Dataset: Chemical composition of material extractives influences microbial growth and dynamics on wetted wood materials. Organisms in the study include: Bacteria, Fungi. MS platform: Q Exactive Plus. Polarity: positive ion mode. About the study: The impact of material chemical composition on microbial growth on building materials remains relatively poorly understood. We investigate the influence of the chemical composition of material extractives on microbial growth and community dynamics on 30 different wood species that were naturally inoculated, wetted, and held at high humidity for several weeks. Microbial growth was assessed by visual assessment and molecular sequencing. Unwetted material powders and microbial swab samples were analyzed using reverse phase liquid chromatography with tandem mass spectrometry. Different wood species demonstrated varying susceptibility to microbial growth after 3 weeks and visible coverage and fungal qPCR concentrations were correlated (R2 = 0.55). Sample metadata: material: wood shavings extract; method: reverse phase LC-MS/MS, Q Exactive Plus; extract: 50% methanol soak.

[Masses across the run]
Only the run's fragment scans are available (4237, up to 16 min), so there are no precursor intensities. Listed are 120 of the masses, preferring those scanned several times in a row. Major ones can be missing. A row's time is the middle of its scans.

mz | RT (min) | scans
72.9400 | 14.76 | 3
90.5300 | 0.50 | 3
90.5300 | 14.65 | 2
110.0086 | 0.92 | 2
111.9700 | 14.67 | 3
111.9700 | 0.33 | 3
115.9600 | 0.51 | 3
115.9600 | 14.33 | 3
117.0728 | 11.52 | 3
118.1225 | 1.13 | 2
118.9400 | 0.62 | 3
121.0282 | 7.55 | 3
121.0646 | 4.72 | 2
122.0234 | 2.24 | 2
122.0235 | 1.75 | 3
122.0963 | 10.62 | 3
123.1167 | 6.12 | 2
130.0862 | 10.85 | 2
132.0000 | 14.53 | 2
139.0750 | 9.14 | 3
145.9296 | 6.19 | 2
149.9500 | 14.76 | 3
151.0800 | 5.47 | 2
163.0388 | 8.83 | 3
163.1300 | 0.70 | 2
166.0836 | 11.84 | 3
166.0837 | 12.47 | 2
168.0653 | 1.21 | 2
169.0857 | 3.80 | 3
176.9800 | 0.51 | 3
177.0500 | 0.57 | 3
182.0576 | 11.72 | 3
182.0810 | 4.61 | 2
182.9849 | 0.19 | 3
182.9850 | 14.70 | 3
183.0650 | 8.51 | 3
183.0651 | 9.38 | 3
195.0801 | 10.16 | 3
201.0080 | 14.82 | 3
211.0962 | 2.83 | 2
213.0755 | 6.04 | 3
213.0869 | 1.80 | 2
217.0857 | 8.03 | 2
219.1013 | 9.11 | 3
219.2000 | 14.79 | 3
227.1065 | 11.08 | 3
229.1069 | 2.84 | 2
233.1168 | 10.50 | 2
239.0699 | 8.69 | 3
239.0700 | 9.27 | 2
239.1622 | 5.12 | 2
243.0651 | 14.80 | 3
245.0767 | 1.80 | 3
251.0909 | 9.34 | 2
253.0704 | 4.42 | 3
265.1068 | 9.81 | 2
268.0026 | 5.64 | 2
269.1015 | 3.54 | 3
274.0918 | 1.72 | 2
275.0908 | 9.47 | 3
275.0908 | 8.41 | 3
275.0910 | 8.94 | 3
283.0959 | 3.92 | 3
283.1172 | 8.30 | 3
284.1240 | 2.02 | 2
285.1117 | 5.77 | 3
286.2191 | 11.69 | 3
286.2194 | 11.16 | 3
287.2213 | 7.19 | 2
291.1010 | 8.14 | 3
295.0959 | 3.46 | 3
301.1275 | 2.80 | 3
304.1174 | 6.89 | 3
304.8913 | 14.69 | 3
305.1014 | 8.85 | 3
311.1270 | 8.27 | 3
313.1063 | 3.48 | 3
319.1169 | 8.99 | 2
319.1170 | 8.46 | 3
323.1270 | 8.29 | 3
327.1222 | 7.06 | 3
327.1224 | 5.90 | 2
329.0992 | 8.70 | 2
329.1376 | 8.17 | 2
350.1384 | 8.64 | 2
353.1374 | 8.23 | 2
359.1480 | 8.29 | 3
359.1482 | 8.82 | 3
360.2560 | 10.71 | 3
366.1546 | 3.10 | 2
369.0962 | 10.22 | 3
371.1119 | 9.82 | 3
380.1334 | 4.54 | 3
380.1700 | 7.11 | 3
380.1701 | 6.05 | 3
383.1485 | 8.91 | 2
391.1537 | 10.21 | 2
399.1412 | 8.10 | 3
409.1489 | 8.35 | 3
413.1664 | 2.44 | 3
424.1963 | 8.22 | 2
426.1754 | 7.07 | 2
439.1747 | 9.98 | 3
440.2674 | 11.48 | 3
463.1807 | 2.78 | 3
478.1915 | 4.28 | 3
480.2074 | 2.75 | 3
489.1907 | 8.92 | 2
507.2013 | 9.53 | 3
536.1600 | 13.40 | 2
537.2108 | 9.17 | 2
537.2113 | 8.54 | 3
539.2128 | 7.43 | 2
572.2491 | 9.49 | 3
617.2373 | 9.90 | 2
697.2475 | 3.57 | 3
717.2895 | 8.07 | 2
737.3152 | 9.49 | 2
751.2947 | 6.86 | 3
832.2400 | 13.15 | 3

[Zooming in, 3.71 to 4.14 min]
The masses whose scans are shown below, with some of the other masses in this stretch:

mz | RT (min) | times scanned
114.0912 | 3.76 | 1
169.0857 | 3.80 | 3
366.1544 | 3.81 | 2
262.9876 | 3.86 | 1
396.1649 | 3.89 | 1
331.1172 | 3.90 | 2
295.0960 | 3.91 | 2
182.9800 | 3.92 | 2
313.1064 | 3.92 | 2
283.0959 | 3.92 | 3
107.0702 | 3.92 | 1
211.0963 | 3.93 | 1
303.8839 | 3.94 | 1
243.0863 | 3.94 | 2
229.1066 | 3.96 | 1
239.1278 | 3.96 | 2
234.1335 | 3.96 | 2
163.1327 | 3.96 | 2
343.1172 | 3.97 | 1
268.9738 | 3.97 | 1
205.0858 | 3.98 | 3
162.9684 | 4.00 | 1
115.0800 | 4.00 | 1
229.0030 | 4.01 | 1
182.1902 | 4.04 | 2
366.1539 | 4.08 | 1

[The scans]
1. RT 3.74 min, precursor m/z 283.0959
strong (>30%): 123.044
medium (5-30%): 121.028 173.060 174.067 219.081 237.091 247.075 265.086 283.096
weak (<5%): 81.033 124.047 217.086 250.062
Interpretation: Composition C17H15O4+; not identified further. Possibly formed in the source.
Assigned peaks:
  283.096 precursor
  265.086 C17H13O3+
  247.075 C17H11O2+
  237.091 C16H13O2+
  219.081 C16H11O+
  217.086 C13H13O3+
  173.060 C11H9O2+
  123.044 C7H7O2+
  121.028 C7H5O2+

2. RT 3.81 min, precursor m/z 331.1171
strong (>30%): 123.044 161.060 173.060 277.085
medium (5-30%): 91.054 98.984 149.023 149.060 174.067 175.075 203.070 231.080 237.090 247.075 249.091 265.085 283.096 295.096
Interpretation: Ion C18H19O6+, likely [M+H]+ of C18H18O6; structure open.
Chance of each structure for C18H18O6 [M+H]+:
  sesamin dicatechol, Oc1ccc(C2OCC3C(c4ccc(O)c(O)c4)OCC23)cc1O: 0.11
  not listed: 0.89
Assigned peaks:
  295.096 C18H15O4+
  283.096 C17H15O4+
  277.085 C18H13O3+
  265.085 C17H13O3+
  249.091 C17H13O2+
  247.075 C17H11O2+
  237.090 C16H13O2+
  231.080 C17H11O+
  203.070 C12H11O3+
  175.075 C11H11O2+
  173.060 C11H9O2+
  161.060 C10H9O2+
  149.060 C9H9O2+
  149.023 C8H5O3+
  123.044 C7H7O2+
  91.054 C7H7+

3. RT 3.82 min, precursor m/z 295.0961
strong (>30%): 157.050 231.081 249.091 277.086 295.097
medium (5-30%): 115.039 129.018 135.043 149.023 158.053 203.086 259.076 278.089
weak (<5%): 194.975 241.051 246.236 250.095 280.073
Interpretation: Ion C18H15O4+, likely [M+H]+ of C18H14O4; structure open.
Chance of each structure for C18H14O4 [M+H]+:
  3,6-diphenylbenzene-1,2,4,5-tetrol, Oc1c(O)c(-c2ccccc2)c(O)c(O)c1-c1ccccc1: 0.39
  O=C(O)C1C2c3ccccc3C(c3ccccc32)C1C(=O)O: 0.16
  4-[4-(3,4-dihydroxyphenyl)phenyl]benzene-1,2-diol, Oc1ccc(-c2ccc(-c3ccc(O)c(O)c3)cc2)cc1O: 0.03
  not listed: 0.42
Assigned peaks:
  295.097 precursor
  277.086 C18H13O3+
  259.076 C18H11O2+
  249.091 C17H13O2+
  241.051 C14H9O4+
  231.081 C17H11O+
  203.086 C16H11+
  157.050 C7H9O4+
  149.023 C8H5O3+
  135.043 C8H7O2+
  129.018 C5H5O4+
  115.039 C5H7O3+

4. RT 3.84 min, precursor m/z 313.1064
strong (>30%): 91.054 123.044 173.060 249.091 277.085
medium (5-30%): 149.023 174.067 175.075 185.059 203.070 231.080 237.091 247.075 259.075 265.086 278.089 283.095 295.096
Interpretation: Composition C18H17O5+; not identified further.
Assigned peaks:
  295.096 C18H15O4+
  283.095 C17H15O4+
  277.085 C18H13O3+
  265.086 C17H13O3+
  259.075 C18H11O2+
  249.091 C17H13O2+
  247.075 C17H11O2+
  237.091 C16H13O2+
  231.080 C17H11O+
  203.070 C12H11O3+
  185.059 C12H9O2+
  175.075 C11H11O2+
  173.060 C11H9O2+
  149.023 C8H5O3+
  123.044 C7H7O2+
  91.054 C7H7+

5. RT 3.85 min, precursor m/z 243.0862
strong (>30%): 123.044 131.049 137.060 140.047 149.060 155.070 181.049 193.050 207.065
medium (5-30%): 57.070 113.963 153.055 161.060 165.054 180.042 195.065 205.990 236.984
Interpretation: Ion C11H15O6+, likely [M+H]+ of C11H14O6; structure open. This scan alone may not settle the call.
Chance of each structure for C11H14O6 [M+H]+:
  2,3-dihydroxy-1-(4-hydroxy-3,5-dimethoxyphenyl)propan-1-one, COc1cc(C(=O)C(O)CO)cc(OC)c1O: 0.28
  not listed: 0.72
Assigned peaks:
  207.065 C11H11O4+
  195.065 C10H11O4+
  193.050 C10H9O4+
  181.049 C9H9O4+
  165.054 C9H9O3+
  161.060 C10H9O2+
  155.070 C8H11O3+
  153.055 C8H9O3+
  149.060 C9H9O2+
  137.060 C8H9O2+
  131.049 C9H7O+
  123.044 C7H7O2+
  57.070 C4H9+

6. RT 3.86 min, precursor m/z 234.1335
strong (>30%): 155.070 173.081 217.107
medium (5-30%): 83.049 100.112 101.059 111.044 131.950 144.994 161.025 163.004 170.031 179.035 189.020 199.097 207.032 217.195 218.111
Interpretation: Composition C10H20NO5+; not identified further.
Assigned peaks:
  217.107 C10H17O5+
  199.097 C10H15O4+
  173.081 C8H13O4+
  155.070 C8H11O3+
  111.044 C6H7O2+
  101.059 C5H9O2+
  83.049 C5H7O+

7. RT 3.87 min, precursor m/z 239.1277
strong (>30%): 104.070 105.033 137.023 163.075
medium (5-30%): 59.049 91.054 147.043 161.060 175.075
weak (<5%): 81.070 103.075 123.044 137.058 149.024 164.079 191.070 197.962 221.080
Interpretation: Ion C13H19O4+, likely [M+H]+ of C13H18O4; structure open.
Chance of each structure for C13H18O4 [M+H]+:
  2-[2-(2-methoxyethoxy)ethoxy]-1-phenylethanone, COCCOCCOCC(=O)c1ccccc1: 0.14
  1-(2-hydroxypropoxy)propan-2-yl benzoate, CC(O)COCC(C)OC(=O)c1ccccc1: 0.09
  not listed: 0.77
Assigned peaks:
  191.070 C11H11O3+
  175.075 C11H11O2+
  163.075 C10H11O2+
  161.060 C10H9O2+
  137.023 C7H5O3+
  105.033 C7H5O+
  103.075 C5H11O2+
  91.054 C7H7+
  59.049 C3H7O+

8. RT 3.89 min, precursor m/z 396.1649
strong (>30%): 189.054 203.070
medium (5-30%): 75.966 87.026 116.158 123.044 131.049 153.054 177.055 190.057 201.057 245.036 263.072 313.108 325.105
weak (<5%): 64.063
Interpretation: Tentative formulas, best first: C19H26NO8+ 0.54. Top candidate: [M+NH4]+ of C19H22O8. Under C19H26NO8+: fragments: 325.105 C19H17O5+, 313.108 C18H17O5+, 263.072 C17H11O3+, 203.070 C12H11O3+, 189.054 C11H9O3+, 177.055 C10H9O3+, 153.054 C8H9O3+, 131.049 C9H7O+, 123.044 C7H7O2+. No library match.

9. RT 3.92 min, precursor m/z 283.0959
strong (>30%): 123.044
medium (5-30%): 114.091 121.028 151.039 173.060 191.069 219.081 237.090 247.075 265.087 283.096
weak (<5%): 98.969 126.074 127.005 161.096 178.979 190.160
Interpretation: Composition C17H15O4+; not identified further. Possibly formed in the source.
Assigned peaks:
  283.096 precursor
  265.087 C17H13O3+
  247.075 C17H11O2+
  237.090 C16H13O2+
  219.081 C16H11O+
  191.069 C11H11O3+
  173.060 C11H9O2+
  151.039 C8H7O3+
  123.044 C7H7O2+
  121.028 C7H5O2+

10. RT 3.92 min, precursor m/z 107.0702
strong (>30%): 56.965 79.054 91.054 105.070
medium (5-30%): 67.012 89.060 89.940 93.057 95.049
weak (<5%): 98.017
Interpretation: Composition C4H11O3+; not identified further. Some main peaks are unassigned, so the spectrum may be mixed.

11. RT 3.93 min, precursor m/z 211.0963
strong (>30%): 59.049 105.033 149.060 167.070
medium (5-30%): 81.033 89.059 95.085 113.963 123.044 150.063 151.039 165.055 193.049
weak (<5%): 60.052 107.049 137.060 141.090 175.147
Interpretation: Ion C11H15O4+, likely [M+H]+ of C11H14O4; structure open.
Assigned peaks:
  167.070 C9H11O3+
  165.055 C9H9O3+
  151.039 C8H7O3+
  149.060 C9H9O2+
  137.060 C8H9O2+
  123.044 C7H7O2+
  107.049 C7H7O+
  105.033 C7H5O+
  95.085 C7H11+
  89.059 C4H9O2+
  81.033 C5H5O+
  59.049 C3H7O+

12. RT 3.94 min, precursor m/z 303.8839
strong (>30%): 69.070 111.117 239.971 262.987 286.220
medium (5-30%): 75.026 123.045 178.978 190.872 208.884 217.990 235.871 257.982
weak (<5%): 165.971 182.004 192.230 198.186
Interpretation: By mass alone: 69.070 C5H9+. No confident formula. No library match.

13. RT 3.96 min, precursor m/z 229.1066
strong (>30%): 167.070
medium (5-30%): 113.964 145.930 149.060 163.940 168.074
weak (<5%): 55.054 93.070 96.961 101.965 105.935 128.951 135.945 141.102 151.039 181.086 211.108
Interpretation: Composition C11H17O5+; not identified further. Another ion of the same compound would help confirm this.
Assigned peaks:
  167.070 C9H11O3+
  149.060 C9H9O2+

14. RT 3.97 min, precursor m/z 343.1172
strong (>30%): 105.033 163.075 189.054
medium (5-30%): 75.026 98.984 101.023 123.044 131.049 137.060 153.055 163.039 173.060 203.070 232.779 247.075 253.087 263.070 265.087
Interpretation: Best ion formula, uncertain: C19H19O6+.
Assigned peaks:
  265.087 C17H13O3+
  263.070 C17H11O3+
  253.087 C16H13O3+
  247.075 C17H11O2+
  203.070 C12H11O3+
  189.054 C11H9O3+
  173.060 C11H9O2+
  163.075 C10H11O2+
  163.039 C9H7O3+
  153.055 C8H9O3+
  137.060 C8H9O2+
  131.049 C9H7O+
  123.044 C7H7O2+
  105.033 C7H5O+
  101.023 C4H5O3+

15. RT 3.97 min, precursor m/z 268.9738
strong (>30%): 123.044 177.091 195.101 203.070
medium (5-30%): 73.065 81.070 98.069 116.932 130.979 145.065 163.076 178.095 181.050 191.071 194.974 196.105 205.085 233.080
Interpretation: Neutral losses: C2H2O3 to 194.974. No confident formula. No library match.

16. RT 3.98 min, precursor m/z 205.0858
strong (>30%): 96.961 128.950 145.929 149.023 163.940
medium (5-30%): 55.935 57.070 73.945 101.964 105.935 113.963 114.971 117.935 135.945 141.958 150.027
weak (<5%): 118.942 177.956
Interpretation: Tentatively Monobutyl phthalate, CCCCOC(=O)c1ccccc1C(=O)O (C12H14O4, [M+H-H2O]+). Some main peaks are unassigned, so the spectrum may be mixed.

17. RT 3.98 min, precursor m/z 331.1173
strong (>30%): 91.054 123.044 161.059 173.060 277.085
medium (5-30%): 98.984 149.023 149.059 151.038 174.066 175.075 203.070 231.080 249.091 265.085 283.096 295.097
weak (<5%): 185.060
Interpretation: Ion C18H19O6+, likely [M+H]+ of C18H18O6; structure open.
Chance of each structure for C18H18O6 [M+H]+:
  sesamin dicatechol, Oc1ccc(C2OCC3C(c4ccc(O)c(O)c4)OCC23)cc1O: 0.11
  not listed: 0.89
Assigned peaks:
  295.097 C18H15O4+
  283.096 C17H15O4+
  277.085 C18H13O3+
  265.085 C17H13O3+
  249.091 C17H13O2+
  231.080 C17H11O+
  203.070 C12H11O3+
  185.060 C12H9O2+
  175.075 C11H11O2+
  173.060 C11H9O2+
  161.059 C10H9O2+
  151.038 C8H7O3+
  149.059 C9H9O2+
  149.023 C8H5O3+
  123.044 C7H7O2+
  91.054 C7H7+

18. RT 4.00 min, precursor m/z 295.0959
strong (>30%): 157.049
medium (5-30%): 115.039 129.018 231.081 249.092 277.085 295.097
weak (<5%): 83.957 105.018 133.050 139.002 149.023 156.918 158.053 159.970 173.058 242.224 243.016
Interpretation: Best ion formula, uncertain: C18H15O4+. This scan alone may not settle the call.
Assigned peaks:
  295.097 precursor
  277.085 C18H13O3+
  249.092 C17H13O2+
  231.081 C17H11O+
  157.049 C7H9O4+
  129.018 C5H5O4+
  115.039 C5H7O3+

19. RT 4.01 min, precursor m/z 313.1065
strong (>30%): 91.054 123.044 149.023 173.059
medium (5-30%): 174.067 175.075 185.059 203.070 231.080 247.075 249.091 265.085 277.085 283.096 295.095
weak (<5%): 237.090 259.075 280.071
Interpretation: Composition C18H17O5+; not identified further.
Assigned peaks:
  295.095 C18H15O4+
  283.096 C17H15O4+
  277.085 C18H13O3+
  265.085 C17H13O3+
  259.075 C18H11O2+
  249.091 C17H13O2+
  247.075 C17H11O2+
  231.080 C17H11O+
  203.070 C12H11O3+
  185.059 C12H9O2+
  175.075 C11H11O2+
  173.059 C11H9O2+
  149.023 C8H5O3+
  123.044 C7H7O2+
  91.054 C7H7+

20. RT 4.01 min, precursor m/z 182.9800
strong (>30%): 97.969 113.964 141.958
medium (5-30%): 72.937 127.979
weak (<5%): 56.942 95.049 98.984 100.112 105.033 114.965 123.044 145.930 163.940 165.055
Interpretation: Likely inorganic or metal-containing ion.

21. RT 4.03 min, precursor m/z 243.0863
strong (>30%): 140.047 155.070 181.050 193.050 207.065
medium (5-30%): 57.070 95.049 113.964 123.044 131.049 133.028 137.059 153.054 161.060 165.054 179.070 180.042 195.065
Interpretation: Ion C11H15O6+, likely [M+H]+ of C11H14O6; structure open.
Chance of each structure for C11H14O6 [M+H]+:
  2,3-dihydroxy-1-(4-hydroxy-3,5-dimethoxyphenyl)propan-1-one, COc1cc(C(=O)C(O)CO)cc(OC)c1O: 0.48
  methyl 2-hydroxy-2-(4-hydroxy-3,5-dimethoxyphenyl)acetate, COC(=O)C(O)c1cc(OC)c(O)c(OC)c1: 0.04
  not listed: 0.48
Assigned peaks:
  207.065 C11H11O4+
  195.065 C10H11O4+
  193.050 C10H9O4+
  181.050 C9H9O4+
  179.070 C10H11O3+
  165.054 C9H9O3+
  161.060 C10H9O2+
  155.070 C8H11O3+
  153.054 C8H9O3+
  137.059 C8H9O2+
  133.028 C8H5O2+
  131.049 C9H7O+
  123.044 C7H7O2+
  95.049 C6H7O+
  57.070 C4H9+

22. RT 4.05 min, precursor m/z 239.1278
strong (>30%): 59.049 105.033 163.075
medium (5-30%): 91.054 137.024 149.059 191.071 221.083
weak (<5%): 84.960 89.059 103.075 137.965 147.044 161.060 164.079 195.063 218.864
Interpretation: Ion C13H19O4+, likely [M+H]+ of C13H18O4; structure open.
Chance of each structure for C13H18O4 [M+H]+:
  2-[2-(2-methoxyethoxy)ethoxy]-1-phenylethanone, COCCOCCOCC(=O)c1ccccc1: 0.14
  1-(2-hydroxypropoxy)propan-2-yl benzoate, CC(O)COCC(C)OC(=O)c1ccccc1: 0.09
  not listed: 0.77
Assigned peaks:
  191.071 C11H11O3+
  163.075 C10H11O2+
  149.059 C9H9O2+
  137.024 C7H5O3+
  105.033 C7H5O+
  91.054 C7H7+
  89.059 C4H9O2+
  59.049 C3H7O+

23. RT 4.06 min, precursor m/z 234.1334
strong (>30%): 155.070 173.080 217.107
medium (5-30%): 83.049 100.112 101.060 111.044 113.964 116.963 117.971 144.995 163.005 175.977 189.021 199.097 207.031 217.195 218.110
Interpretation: Tentatively Lactone G (AA-DEG), O=C1CCCCC(=O)OCCOCCO1 (C10H16O5, [M+NH4]+).
Chance of each structure for C10H16O5 [M+NH4]+:
  Lactone G (AA-DEG), O=C1CCCCC(=O)OCCOCCO1: 0.53
  not listed: 0.47
Assigned peaks:
  217.107 C10H17O5+
  199.097 C10H15O4+
  173.080 C8H13O4+
  155.070 C8H11O3+
  111.044 C6H7O2+
  101.060 C5H9O2+
  83.049 C5H7O+

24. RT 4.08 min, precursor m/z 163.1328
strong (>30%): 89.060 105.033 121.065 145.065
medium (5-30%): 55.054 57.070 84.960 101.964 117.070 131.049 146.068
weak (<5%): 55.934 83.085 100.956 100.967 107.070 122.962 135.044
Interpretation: Ion C8H19O3+, likely [M+H]+ of C8H18O3; structure open. Some main peaks are unassigned, so the spectrum may be mixed.

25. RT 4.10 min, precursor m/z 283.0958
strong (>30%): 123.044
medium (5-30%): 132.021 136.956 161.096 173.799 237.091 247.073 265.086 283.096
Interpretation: Composition C17H15O4+; not identified further. Possibly formed in the source.
Assigned peaks:
  283.096 precursor
  265.086 C17H13O3+
  247.073 C17H11O2+
  237.091 C16H13O2+
  123.044 C7H7O2+

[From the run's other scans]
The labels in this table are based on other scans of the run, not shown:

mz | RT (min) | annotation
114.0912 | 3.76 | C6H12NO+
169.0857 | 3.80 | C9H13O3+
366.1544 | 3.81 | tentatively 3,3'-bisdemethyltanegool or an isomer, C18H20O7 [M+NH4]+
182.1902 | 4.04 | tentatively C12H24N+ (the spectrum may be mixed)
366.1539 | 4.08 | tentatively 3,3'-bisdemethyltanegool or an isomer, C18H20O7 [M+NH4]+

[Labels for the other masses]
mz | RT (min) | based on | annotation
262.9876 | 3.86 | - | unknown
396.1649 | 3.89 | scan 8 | unknown
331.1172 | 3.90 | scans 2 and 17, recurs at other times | probably C18H18O6 [M+H]+ (perhaps background, or a peak's tail)
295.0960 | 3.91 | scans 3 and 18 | probably C18H14O4 [M+H]+
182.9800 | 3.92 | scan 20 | probably an inorganic or metal-containing ion
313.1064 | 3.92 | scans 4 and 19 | C18H17O5+
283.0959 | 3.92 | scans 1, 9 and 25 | C17H15O4+
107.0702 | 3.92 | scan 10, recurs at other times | probably C4H11O3+ (the spectrum may be mixed) (perhaps background, or a peak's tail)
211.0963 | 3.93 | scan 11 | probably C11H14O4 [M+H]+
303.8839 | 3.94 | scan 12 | unknown
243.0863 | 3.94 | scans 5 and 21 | probably C11H14O6 [M+H]+
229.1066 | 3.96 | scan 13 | probably C11H17O5+
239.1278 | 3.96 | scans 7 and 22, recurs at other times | probably C13H18O4 [M+H]+ (perhaps background, or a peak's tail)
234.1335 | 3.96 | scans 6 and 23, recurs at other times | tentatively Lactone G (AA-DEG), C10H16O5 [M+NH4]+, usually a lab contaminant (perhaps background, or a peak's tail)
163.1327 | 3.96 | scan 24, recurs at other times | probably C8H18O3 [M+H]+ (the spectrum may be mixed) (perhaps background, or a peak's tail)
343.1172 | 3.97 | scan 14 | tentatively C19H19O6+
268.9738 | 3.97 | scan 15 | unknown
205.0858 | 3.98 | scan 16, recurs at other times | tentatively Monobutyl phthalate, C12H14O4 [M+H-H2O]+ (the spectrum may be mixed), usually a lab contaminant (perhaps background, or a peak's tail)
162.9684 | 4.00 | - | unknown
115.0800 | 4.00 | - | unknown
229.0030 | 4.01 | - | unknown